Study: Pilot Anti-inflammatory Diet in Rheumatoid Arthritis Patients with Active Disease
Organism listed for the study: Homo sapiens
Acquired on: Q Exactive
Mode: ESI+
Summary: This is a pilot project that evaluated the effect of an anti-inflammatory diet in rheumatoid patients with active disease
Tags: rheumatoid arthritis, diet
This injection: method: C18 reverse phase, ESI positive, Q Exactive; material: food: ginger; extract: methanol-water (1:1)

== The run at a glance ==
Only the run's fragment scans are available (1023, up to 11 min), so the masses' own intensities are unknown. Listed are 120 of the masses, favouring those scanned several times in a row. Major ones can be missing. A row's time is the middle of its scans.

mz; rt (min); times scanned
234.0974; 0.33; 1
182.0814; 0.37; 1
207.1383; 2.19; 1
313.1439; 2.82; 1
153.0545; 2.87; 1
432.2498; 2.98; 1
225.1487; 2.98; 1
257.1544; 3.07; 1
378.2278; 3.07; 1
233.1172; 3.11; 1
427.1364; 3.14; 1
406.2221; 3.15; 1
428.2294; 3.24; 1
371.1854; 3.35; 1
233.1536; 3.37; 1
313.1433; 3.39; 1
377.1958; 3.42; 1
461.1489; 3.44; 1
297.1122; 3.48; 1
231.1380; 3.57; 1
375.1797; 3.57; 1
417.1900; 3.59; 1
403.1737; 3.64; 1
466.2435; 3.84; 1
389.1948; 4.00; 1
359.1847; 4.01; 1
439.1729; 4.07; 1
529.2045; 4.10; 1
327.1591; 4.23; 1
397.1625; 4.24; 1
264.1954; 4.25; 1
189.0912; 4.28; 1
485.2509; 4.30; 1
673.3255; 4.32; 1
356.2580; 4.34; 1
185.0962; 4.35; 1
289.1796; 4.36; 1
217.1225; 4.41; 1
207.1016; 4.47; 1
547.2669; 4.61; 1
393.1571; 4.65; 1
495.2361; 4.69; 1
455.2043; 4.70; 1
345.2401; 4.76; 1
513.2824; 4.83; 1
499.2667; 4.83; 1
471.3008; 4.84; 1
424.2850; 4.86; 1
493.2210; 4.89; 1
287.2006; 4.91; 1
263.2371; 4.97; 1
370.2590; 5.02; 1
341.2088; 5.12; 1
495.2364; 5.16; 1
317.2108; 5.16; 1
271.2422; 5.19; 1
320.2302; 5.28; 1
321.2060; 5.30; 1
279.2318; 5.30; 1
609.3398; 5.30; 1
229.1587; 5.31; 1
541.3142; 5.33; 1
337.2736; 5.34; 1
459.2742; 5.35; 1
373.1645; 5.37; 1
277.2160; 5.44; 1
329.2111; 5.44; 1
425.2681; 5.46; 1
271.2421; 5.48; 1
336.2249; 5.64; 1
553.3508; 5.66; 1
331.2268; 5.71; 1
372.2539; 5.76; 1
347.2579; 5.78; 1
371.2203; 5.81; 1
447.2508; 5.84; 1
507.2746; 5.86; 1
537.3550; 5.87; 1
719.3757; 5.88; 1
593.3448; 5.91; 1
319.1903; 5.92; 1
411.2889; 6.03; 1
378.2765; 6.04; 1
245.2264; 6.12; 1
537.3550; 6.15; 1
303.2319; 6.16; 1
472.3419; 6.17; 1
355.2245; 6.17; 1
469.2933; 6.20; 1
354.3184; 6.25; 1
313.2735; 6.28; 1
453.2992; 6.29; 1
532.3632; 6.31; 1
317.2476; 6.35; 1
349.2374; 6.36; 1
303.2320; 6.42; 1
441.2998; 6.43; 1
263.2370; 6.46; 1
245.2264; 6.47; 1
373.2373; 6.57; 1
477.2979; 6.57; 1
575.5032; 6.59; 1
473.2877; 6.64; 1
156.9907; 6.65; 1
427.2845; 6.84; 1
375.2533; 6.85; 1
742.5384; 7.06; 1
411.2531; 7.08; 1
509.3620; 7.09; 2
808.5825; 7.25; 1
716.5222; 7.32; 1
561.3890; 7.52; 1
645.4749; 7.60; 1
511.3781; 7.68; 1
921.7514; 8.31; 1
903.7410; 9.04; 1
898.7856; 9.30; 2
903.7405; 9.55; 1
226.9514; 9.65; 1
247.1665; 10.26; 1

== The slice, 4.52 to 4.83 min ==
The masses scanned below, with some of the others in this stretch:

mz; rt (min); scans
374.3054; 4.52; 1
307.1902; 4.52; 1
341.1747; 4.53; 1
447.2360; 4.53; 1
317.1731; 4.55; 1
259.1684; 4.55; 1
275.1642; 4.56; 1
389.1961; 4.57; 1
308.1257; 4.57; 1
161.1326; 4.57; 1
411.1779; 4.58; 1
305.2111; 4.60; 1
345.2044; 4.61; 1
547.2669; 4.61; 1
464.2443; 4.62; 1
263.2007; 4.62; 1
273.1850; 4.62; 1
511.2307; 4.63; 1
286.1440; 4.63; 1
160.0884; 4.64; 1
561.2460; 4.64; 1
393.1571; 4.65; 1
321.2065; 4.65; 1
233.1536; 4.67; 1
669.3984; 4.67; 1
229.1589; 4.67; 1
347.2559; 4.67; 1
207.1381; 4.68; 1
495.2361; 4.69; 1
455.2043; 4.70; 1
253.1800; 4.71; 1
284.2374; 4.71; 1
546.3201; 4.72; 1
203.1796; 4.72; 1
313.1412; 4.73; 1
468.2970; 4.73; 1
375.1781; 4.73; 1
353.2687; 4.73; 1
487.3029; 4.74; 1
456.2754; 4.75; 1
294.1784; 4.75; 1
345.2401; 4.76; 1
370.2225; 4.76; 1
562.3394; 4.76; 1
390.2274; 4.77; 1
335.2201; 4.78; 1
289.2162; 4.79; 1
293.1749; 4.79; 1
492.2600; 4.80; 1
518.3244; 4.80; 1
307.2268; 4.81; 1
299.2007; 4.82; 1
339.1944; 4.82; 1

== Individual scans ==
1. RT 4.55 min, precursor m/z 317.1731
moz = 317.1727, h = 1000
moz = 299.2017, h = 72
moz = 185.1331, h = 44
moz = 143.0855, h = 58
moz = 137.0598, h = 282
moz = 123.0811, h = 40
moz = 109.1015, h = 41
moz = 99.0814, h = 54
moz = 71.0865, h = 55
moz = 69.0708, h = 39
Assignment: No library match. No formula scored well. Fragments with one fitting formula: 143.0855 C11H11+, 123.0811 C8H11O+, 109.1015 C8H13+.

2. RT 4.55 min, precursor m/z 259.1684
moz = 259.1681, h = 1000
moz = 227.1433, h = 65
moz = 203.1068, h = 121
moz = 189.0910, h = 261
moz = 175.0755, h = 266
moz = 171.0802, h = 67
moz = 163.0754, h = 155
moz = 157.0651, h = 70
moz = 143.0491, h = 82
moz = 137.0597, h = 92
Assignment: Level 2: 6-Gingerol | C17H26O4 | [M+H-2H2O]+ | CCCCCC(O)CC(=O)CCc1ccc(O)c(OC)c1. Compound class: Benzenoids > Phenols.
Peak formulas, by exact mass: m/z 259.1681 precursor; m/z 227.1433 C16H19O+; m/z 203.1068 C13H15O2+; m/z 189.0910 C12H13O2+; m/z 175.0755 C11H11O2+; m/z 171.0802 C12H11O+; m/z 163.0754 C10H11O2+; m/z 157.0651 C11H9O+; m/z 143.0491 C10H7O+

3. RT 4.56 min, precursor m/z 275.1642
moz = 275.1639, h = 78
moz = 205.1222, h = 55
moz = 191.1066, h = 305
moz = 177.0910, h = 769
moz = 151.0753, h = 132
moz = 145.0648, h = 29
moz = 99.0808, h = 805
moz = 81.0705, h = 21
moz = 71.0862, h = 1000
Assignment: Ion formula C17H23O3+; adduct and structure open.
Peak formulas, by exact mass: m/z 275.1639 precursor; m/z 205.1222 C13H17O2+; m/z 191.1066 C12H15O2+; m/z 177.0910 C11H13O2+; m/z 151.0753 C9H11O2+; m/z 99.0808 C6H11O+; m/z 71.0862 C5H11+

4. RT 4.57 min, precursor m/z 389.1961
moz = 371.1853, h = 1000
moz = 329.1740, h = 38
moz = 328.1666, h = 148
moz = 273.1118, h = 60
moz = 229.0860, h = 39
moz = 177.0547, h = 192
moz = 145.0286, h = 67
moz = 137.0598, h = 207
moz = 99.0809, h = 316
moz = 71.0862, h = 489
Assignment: Ion formula C22H29O6+; adduct and structure open.
Peak formulas, by exact mass: m/z 371.1853 C22H27O5+; m/z 328.1666 C20H24O4+•; m/z 273.1118 C16H17O4+; m/z 177.0547 C10H9O3+; m/z 145.0286 C9H5O2+; m/z 99.0809 C6H11O+; m/z 71.0862 C5H11+

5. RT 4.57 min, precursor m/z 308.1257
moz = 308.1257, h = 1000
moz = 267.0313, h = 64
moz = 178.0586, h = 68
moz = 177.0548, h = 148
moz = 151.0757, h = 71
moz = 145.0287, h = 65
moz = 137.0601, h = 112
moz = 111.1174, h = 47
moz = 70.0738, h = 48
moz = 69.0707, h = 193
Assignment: Best ion formula, uncertain: C17H19NNaO3+. Another ion of the same compound would help confirm this.
Peak formulas, by exact mass: m/z 308.1257 precursor; m/z 177.0548 C10H9O3+; m/z 151.0757 C9H11O2+; m/z 145.0287 C9H5O2+; m/z 111.1174 C8H15+; m/z 69.0707 C5H9+

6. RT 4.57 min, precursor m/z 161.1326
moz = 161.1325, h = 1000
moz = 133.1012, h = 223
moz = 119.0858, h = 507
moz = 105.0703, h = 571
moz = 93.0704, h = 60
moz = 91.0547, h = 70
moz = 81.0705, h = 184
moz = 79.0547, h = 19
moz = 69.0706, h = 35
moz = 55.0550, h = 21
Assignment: Ion formula C12H17+; adduct and structure open.
Peak formulas, by exact mass: m/z 161.1325 precursor; m/z 133.1012 C10H13+; m/z 119.0858 C9H11+; m/z 105.0703 C8H9+; m/z 93.0704 C7H9+; m/z 91.0547 C7H7+; m/z 81.0705 C6H9+; m/z 69.0706 C5H9+

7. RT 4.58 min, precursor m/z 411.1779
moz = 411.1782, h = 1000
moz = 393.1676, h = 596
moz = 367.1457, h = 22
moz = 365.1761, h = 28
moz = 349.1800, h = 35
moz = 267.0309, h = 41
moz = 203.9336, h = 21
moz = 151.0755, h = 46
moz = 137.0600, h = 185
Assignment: Best ion formula, uncertain: C22H28NaO6+.
Peak formulas, by exact mass: m/z 411.1782 precursor; m/z 393.1676 C22H26NaO5+; m/z 151.0755 C9H11O2+

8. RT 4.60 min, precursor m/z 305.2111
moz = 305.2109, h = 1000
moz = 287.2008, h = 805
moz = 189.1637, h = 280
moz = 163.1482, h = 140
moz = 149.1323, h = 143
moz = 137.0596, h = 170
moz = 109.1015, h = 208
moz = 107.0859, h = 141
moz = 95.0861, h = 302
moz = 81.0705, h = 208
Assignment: Ion formula C19H29O3+; adduct and structure open.
Peak formulas, by exact mass: m/z 305.2109 precursor; m/z 287.2008 C19H27O2+; m/z 189.1637 C14H21+; m/z 163.1482 C12H19+; m/z 149.1323 C11H17+; m/z 109.1015 C8H13+; m/z 107.0859 C8H11+; m/z 95.0861 C7H11+; m/z 81.0705 C6H9+
Chance of each structure for C19H28O3 [M+H]+: CC1(C)CCCC2(C)C(CC=C(C=O)C=O)C(C=O)CCC12: 0.06; CC1=C2CCC(C)C(C)(CCC3=CC(=O)OC3O)C2CCC1: 0.05; none of these: 0.89

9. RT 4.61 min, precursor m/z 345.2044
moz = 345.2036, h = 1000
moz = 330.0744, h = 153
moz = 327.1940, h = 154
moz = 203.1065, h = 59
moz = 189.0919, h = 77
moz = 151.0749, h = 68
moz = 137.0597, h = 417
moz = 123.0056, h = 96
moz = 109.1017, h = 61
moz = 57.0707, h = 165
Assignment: Best ion formula, uncertain: C19H30NaO4+. Another ion of the same compound would help confirm this.
Peak formulas, by exact mass: m/z 345.2036 precursor; m/z 327.1940 C19H28NaO3+; m/z 203.1065 C13H15O2+; m/z 189.0919 C12H13O2+; m/z 151.0749 C9H11O2+; m/z 123.0056 C4H4NaO3+; m/z 109.1017 C8H13+; m/z 57.0707 C4H9+

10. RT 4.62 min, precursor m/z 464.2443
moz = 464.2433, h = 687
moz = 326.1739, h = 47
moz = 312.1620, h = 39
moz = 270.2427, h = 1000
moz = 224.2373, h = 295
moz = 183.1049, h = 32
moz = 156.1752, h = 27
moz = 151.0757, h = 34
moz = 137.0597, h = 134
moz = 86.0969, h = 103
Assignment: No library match. Formula candidates: C23H39NNaO5S+ 0.17. Fragments with one fitting formula: 86.0969 C5H12N+.

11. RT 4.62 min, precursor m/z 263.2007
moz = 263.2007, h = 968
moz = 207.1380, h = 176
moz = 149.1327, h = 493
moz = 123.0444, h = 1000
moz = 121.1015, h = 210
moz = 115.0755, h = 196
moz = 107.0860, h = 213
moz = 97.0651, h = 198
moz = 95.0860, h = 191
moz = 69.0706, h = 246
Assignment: Ion formula C17H27O2+; adduct and structure open.
Peak formulas, by exact mass: m/z 263.2007 precursor; m/z 207.1380 C13H19O2+; m/z 149.1327 C11H17+; m/z 123.0444 C7H7O2+; m/z 121.1015 C9H13+; m/z 115.0755 C6H11O2+; m/z 107.0860 C8H11+; m/z 97.0651 C6H9O+; m/z 95.0860 C7H11+; m/z 69.0706 C5H9+

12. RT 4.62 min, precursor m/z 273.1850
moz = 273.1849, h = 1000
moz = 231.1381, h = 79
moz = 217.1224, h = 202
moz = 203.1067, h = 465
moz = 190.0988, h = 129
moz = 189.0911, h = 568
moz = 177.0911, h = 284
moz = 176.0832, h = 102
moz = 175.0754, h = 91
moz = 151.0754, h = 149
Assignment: Ion formula C18H25O2+; adduct and structure open.
Peak formulas, by exact mass: m/z 273.1849 precursor; m/z 231.1381 C15H19O2+; m/z 217.1224 C14H17O2+; m/z 203.1067 C13H15O2+; m/z 190.0988 C12H14O2+•; m/z 189.0911 C12H13O2+; m/z 177.0911 C11H13O2+; m/z 176.0832 C11H12O2+•; m/z 175.0754 C11H11O2+; m/z 151.0754 C9H11O2+

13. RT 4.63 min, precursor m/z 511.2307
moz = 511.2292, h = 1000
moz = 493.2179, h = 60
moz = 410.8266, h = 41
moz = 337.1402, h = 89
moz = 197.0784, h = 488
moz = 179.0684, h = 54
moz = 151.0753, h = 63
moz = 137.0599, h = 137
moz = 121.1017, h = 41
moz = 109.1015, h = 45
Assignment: Best ion formula, uncertain: C27H36NaO8+.
Peak formulas, by exact mass: m/z 511.2292 precursor; m/z 197.0784 C8H14NaO4+; m/z 179.0684 C8H12NaO3+; m/z 151.0753 C9H11O2+; m/z 121.1017 C9H13+; m/z 109.1015 C8H13+

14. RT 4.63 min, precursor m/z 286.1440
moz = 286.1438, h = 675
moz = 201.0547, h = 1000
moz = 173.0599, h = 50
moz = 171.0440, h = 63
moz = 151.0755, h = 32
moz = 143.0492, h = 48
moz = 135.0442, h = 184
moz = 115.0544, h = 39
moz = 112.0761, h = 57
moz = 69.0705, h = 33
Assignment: [M+H]+, C17H19NO3, C1CCN(C(=O)C=CC=Cc2ccc3c(c2)OCO3)CC1, Piperine [level 2] Regioisomers cannot be ruled out by MS2. Class: Alkaloids and derivatives.
Peak formulas, by exact mass: m/z 286.1438 precursor; m/z 201.0547 C12H9O3+; m/z 173.0599 C11H9O2+; m/z 171.0440 C11H7O2+; m/z 143.0492 C10H7O+; m/z 135.0442 C8H7O2+; m/z 115.0544 C9H7+; m/z 112.0761 C6H10NO+; m/z 69.0705 C5H9+

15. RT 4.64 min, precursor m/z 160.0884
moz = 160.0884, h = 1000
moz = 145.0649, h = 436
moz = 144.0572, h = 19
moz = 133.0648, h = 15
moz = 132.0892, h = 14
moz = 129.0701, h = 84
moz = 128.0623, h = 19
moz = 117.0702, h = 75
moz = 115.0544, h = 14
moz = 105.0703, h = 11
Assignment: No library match. No formula scored well. Fragments with one fitting formula: 129.0701 C10H9+, 117.0702 C9H9+.

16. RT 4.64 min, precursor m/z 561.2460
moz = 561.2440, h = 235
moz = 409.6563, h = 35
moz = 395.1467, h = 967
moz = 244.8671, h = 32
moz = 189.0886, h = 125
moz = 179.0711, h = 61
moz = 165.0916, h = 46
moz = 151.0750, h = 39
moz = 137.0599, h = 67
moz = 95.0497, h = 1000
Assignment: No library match. Formula candidates: C31H38NaO8+ 0.80. The first would be C31H38O8 as [M+Na]+. Assuming C31H38NaO8+: peaks explained: 395.1467 C21H24NaO6+, 189.0886 C10H14NaO2+, 179.0711 C10H11O3+, 165.0916 C10H13O2+, 95.0497 C6H7O+.

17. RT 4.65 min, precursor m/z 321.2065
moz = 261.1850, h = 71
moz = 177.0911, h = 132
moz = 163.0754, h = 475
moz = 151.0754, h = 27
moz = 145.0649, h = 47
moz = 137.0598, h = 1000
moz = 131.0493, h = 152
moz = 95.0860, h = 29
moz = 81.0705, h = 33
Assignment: Ion formula C19H29O4+; adduct and structure open.
Peak formulas, by exact mass: m/z 261.1850 C17H25O2+; m/z 177.0911 C11H13O2+; m/z 163.0754 C10H11O2+; m/z 145.0649 C10H9O+; m/z 131.0493 C9H7O+

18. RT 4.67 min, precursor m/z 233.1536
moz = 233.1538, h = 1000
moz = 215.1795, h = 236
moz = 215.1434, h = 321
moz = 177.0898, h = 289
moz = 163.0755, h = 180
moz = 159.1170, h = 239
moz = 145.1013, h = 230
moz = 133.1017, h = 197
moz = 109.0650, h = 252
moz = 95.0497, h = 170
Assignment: Ion formula C15H21O2+; adduct and structure open.
Peak formulas, by exact mass: m/z 233.1538 precursor; m/z 215.1434 C15H19O+; m/z 163.0755 C10H11O2+; m/z 159.1170 C12H15+; m/z 145.1013 C11H13+; m/z 133.1017 C10H13+; m/z 109.0650 C7H9O+; m/z 95.0497 C6H7O+

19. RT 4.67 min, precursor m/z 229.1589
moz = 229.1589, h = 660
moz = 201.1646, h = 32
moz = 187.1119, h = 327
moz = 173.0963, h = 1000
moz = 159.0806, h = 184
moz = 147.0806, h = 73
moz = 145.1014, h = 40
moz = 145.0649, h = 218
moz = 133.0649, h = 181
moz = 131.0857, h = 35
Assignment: Ion formula C16H21O+; adduct and structure open.
Peak formulas, by exact mass: m/z 229.1589 precursor; m/z 187.1119 C13H15O+; m/z 173.0963 C12H13O+; m/z 159.0806 C11H11O+; m/z 147.0806 C10H11O+; m/z 145.1014 C11H13+; m/z 145.0649 C10H9O+; m/z 133.0649 C9H9O+

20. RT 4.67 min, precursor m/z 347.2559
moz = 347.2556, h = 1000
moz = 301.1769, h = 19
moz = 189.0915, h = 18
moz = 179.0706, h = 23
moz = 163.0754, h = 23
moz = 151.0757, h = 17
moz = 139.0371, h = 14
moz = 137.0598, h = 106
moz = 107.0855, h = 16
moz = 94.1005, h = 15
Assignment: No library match. Formula candidates: C20H36NaO3+ 0.15. Fragments with one fitting formula: 107.0855 C8H11+.

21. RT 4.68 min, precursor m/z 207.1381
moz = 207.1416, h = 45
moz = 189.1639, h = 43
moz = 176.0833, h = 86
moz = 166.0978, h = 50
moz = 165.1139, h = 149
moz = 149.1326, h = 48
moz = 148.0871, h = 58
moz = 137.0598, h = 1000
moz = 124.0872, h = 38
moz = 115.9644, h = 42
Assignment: Ion formula C13H19O2+; adduct and structure open.
Peak formulas, by exact mass: m/z 149.1326 C11H17+

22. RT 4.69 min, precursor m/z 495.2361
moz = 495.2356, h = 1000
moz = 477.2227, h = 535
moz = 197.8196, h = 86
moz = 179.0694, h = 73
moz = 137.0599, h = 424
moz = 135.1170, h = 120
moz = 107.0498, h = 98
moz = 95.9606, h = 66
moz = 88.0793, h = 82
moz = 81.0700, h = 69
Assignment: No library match. No formula scored well. Fragments with one fitting formula: 135.1170 C10H15+, 107.0498 C7H7O+, 81.0700 C6H9+.

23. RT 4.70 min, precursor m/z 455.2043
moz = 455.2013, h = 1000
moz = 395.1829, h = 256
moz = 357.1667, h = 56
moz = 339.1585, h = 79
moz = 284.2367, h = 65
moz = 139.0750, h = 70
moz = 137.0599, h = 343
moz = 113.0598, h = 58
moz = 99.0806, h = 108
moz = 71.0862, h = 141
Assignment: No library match. No formula scored well. Losses from the precursor: C2H4O2 to 395.1829. Fragments with one fitting formula: 113.0598 C6H9O2+, 99.0806 C6H11O+, 71.0862 C5H11+.

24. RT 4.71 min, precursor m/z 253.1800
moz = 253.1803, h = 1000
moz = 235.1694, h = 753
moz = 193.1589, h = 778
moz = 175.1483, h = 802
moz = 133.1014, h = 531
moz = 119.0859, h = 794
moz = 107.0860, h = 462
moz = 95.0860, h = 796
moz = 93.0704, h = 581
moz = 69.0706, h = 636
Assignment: C15H25O3+; most likely C15H24O3 as [M+H]+. No structure assigned.
Peak formulas, by exact mass: m/z 253.1803 precursor; m/z 235.1694 C15H23O2+; m/z 193.1589 C13H21O+; m/z 175.1483 C13H19+; m/z 133.1014 C10H13+; m/z 119.0859 C9H11+; m/z 107.0860 C8H11+; m/z 95.0860 C7H11+; m/z 93.0704 C7H9+; m/z 69.0706 C5H9+

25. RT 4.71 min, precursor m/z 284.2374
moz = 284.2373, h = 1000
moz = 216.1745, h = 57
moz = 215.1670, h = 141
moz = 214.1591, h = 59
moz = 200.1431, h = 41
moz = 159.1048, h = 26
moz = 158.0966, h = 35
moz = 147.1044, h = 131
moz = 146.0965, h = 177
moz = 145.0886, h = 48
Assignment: Ion formula C20H30N+; adduct and structure open.
Peak formulas, by exact mass: m/z 284.2373 precursor; m/z 216.1745 C15H22N+; m/z 215.1670 C15H21N+•; m/z 214.1591 C15H20N+; m/z 200.1431 C14H18N+; m/z 159.1048 C11H13N+•; m/z 158.0966 C11H12N+; m/z 147.1044 C10H13N+•; m/z 146.0965 C10H12N+; m/z 145.0886 C10H11N+•

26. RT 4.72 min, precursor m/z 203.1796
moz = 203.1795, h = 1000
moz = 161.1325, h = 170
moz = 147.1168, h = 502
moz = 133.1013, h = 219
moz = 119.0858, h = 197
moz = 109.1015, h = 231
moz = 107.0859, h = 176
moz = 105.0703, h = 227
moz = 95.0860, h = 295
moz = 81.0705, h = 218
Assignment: Ion formula C15H23+; adduct and structure open.
Peak formulas, by exact mass: m/z 203.1795 precursor; m/z 161.1325 C12H17+; m/z 147.1168 C11H15+; m/z 133.1013 C10H13+; m/z 119.0858 C9H11+; m/z 109.1015 C8H13+; m/z 107.0859 C8H11+; m/z 105.0703 C8H9+; m/z 95.0860 C7H11+; m/z 81.0705 C6H9+

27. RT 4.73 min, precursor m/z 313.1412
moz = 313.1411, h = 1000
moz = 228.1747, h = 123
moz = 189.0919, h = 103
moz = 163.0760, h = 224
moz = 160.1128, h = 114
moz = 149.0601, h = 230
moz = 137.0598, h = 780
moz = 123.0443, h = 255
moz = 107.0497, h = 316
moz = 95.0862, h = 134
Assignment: Best ion formula, uncertain: C17H22NaO4+.
Peak formulas, by exact mass: m/z 313.1411 precursor; m/z 189.0919 C12H13O2+; m/z 163.0760 C10H11O2+; m/z 149.0601 C9H9O2+; m/z 123.0443 C7H7O2+; m/z 107.0497 C7H7O+; m/z 95.0862 C7H11+

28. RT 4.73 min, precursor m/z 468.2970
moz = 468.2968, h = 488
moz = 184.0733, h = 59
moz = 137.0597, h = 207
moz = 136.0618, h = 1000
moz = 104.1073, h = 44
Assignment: Best ion formula, uncertain: C26H38N5O3+.
Peak formulas, by exact mass: m/z 468.2968 precursor; m/z 136.0618 C5H6N5+; m/z 104.1073 C5H14NO+

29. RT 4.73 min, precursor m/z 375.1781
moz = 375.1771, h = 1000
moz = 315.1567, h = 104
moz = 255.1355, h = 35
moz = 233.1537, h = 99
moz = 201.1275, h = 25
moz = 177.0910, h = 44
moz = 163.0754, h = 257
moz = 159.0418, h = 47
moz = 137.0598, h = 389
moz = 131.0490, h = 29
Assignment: C19H28NaO6+; most likely C19H28O6 as [M+Na]+. No structure assigned. Class: Phenols. Another ion of the same compound would help confirm this.
Peak formulas, by exact mass: m/z 375.1771 precursor; m/z 315.1567 C17H24NaO4+; m/z 255.1355 C15H20NaO2+; m/z 233.1537 C15H21O2+; m/z 201.1275 C14H17O+; m/z 177.0910 C11H13O2+; m/z 163.0754 C10H11O2+; m/z 159.0418 C8H8NaO2+; m/z 131.0490 C9H7O+

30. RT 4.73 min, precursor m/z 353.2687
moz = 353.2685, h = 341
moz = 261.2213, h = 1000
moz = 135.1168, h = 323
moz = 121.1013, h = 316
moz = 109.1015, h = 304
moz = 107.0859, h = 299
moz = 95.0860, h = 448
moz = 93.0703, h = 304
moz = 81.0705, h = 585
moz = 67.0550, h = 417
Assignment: [M+H]+ of MG 18:3, C21H36O4.
Peak formulas, by exact mass: m/z 353.2685 precursor; m/z 261.2213 C18H29O+; m/z 135.1168 C10H15+; m/z 121.1013 C9H13+; m/z 109.1015 C8H13+; m/z 107.0859 C8H11+; m/z 95.0860 C7H11+; m/z 93.0703 C7H9+; m/z 81.0705 C6H9+; m/z 67.0550 C5H7+

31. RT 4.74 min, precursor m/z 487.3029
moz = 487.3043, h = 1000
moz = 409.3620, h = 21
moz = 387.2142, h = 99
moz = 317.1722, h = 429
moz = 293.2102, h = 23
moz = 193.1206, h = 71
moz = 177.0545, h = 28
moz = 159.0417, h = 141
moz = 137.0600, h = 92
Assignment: Best ion formula, uncertain: C27H44NaO6+.
Peak formulas, by exact mass: m/z 487.3043 precursor; m/z 387.2142 C21H32NaO5+; m/z 317.1722 C17H26NaO4+; m/z 293.2102 C16H30NaO3+; m/z 193.1206 C10H18NaO2+; m/z 177.0545 C10H9O3+; m/z 159.0417 C8H8NaO2+

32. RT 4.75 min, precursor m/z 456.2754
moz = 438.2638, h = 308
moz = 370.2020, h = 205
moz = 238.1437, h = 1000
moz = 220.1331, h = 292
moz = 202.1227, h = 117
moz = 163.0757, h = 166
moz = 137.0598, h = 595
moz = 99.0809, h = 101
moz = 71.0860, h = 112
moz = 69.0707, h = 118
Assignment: Best ion formula, uncertain: C27H38NO5+.
Peak formulas, by exact mass: m/z 438.2638 C27H36NO4+; m/z 370.2020 C22H28NO4+; m/z 238.1437 C13H20NO3+; m/z 220.1331 C13H18NO2+; m/z 202.1227 C13H16NO+; m/z 163.0757 C10H11O2+; m/z 99.0809 C6H11O+; m/z 71.0860 C5H11+; m/z 69.0707 C5H9+

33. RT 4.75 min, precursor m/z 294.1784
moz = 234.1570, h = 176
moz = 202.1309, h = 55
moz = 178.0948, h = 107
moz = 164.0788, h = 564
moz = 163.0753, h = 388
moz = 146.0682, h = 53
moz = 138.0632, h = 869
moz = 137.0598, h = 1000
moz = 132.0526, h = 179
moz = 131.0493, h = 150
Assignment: Ion formula C17H25O4+; adduct and structure open. The selected precursor is its M+1 isotope peak.

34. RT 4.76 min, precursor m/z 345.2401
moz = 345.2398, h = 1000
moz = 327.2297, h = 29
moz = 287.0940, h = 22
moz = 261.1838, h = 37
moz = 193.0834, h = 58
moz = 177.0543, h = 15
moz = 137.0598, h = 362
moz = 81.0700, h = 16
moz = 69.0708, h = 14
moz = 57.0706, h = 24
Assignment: Best ion formula, uncertain: C20H34NaO3+.
Peak formulas, by exact mass: m/z 345.2398 precursor; m/z 327.2297 C20H32NaO2+; m/z 261.1838 C15H26NaO2+; m/z 193.0834 C9H14NaO3+; m/z 81.0700 C6H9+; m/z 57.0706 C4H9+

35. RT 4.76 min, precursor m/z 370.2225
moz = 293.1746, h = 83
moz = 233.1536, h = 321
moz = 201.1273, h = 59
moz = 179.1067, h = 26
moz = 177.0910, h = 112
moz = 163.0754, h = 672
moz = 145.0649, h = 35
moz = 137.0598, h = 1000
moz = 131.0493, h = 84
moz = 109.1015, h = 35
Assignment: Comes out with scan 29, and the two masses fit one molecule, C19H28O6, as [M+Na]+ there and [M+NH4]+ here. That would make the ion C19H32NO6+.
Peak formulas, by exact mass: m/z 293.1746 C17H25O4+; m/z 233.1536 C15H21O2+; m/z 201.1273 C14H17O+; m/z 177.0910 C11H13O2+; m/z 163.0754 C10H11O2+; m/z 131.0493 C9H7O+

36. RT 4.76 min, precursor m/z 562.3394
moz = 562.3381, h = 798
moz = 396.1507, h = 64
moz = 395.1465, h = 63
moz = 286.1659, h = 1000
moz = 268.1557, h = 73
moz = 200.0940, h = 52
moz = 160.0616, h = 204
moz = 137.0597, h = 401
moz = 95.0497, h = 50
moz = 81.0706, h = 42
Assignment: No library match. No formula scored well.

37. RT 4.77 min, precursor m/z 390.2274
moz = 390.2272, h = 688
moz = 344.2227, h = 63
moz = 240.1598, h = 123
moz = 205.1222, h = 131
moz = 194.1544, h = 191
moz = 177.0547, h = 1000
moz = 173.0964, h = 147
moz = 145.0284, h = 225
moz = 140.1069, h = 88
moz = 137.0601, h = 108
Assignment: Ion formula C22H32NO5+; adduct and structure open. Class: Cinnamic acids and derivatives.
Peak formulas, by exact mass: m/z 390.2272 precursor; m/z 344.2227 C21H30NO3+; m/z 240.1598 C13H22NO3+; m/z 205.1222 C13H17O2+; m/z 194.1544 C12H20NO+; m/z 177.0547 C10H9O3+; m/z 173.0964 C12H13O+; m/z 145.0284 C9H5O2+; m/z 140.1069 C8H14NO+

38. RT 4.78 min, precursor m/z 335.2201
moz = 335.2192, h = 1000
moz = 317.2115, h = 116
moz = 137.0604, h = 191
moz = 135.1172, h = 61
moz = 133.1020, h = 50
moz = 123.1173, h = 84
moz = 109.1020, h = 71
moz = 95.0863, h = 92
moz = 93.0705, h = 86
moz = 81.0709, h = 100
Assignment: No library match. No formula scored well. Fragments with one fitting formula: 135.1172 C10H15+, 133.1020 C10H13+, 123.1173 C9H15+, 109.1020 C8H13+, 95.0863 C7H11+, 93.0705 C7H9+.

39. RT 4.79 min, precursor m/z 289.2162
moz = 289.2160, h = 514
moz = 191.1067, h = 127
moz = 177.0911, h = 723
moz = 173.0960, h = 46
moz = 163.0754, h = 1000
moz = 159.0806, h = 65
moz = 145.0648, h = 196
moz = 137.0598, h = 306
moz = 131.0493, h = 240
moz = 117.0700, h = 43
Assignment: Ion formula C19H29O2+; adduct and structure open.
Peak formulas, by exact mass: m/z 289.2160 precursor; m/z 191.1067 C12H15O2+; m/z 177.0911 C11H13O2+; m/z 173.0960 C12H13O+; m/z 163.0754 C10H11O2+; m/z 159.0806 C11H11O+; m/z 145.0648 C10H9O+; m/z 131.0493 C9H7O+; m/z 117.0700 C9H9+

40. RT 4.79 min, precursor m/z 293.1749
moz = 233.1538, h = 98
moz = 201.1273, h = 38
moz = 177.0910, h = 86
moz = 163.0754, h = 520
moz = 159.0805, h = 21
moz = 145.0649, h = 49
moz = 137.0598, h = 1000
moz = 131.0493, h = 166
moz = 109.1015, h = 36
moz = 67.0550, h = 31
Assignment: Ion formula C17H25O4+; adduct and structure open.
Peak formulas, by exact mass: m/z 233.1538 C15H21O2+; m/z 177.0910 C11H13O2+; m/z 163.0754 C10H11O2+; m/z 145.0649 C10H9O+; m/z 131.0493 C9H7O+

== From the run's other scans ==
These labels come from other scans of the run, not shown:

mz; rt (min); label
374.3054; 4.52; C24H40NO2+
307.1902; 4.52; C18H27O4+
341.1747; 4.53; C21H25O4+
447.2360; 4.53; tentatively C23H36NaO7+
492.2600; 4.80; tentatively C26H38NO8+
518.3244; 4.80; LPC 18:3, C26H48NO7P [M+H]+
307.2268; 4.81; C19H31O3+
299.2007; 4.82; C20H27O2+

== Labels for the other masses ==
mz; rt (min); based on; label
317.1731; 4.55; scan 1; unknown
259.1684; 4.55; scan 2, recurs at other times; putatively 6-Gingerol, C17H26O4 [M+H-2H2O]+ (perhaps background, or a peak's tail)
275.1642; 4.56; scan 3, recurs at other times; C17H23O3+ (perhaps background, or a peak's tail)
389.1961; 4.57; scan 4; C22H29O6+
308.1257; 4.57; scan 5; tentatively C17H19NNaO3+
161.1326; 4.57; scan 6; C12H17+
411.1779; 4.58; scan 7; tentatively C22H28NaO6+
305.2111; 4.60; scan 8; C19H29O3+
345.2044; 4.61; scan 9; tentatively C19H30NaO4+
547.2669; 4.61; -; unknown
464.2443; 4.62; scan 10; unknown
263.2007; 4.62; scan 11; C17H27O2+
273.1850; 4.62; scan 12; C18H25O2+
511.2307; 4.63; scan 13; tentatively C27H36NaO8+
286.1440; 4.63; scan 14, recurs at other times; putatively Piperine, C17H19NO3 [M+H]+ (perhaps background, or a peak's tail)
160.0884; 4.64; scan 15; unknown
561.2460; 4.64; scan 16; unknown
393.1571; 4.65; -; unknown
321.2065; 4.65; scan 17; C19H29O4+
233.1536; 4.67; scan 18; C15H21O2+
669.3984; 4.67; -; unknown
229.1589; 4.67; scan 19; C16H21O+
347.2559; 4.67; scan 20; unknown
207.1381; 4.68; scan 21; C13H19O2+
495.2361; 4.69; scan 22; unknown
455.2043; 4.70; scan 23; unknown
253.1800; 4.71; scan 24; probably C15H24O3 [M+H]+
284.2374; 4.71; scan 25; C20H30N+
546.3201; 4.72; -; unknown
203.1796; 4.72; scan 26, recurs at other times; C15H23+ (perhaps background, or a peak's tail)
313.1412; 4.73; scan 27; tentatively C17H22NaO4+
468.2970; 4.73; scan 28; tentatively C26H38N5O3+
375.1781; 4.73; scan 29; probably C19H28O6 [M+Na]+
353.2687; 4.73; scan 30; MG 18:3, C21H36O4 [M+H]+
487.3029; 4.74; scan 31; tentatively C27H44NaO6+
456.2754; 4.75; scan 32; tentatively C27H38NO5+
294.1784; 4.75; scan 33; perhaps an isotope peak of C17H25O4+
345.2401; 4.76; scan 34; tentatively C20H34NaO3+
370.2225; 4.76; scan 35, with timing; probably [M+NH4]+ of the molecule that gives 375.1781 (C19H28O6)
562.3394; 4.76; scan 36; unknown
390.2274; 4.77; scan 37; C22H32NO5+
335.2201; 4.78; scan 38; unknown
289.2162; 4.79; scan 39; C19H29O2+
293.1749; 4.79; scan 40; C17H25O4+
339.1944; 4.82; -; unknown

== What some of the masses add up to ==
- At 4.73 min, 2 masses probably come from one molecule, C19H28O6: 375.1781 [M+Na]+ and 370.2225 [M+NH4]+.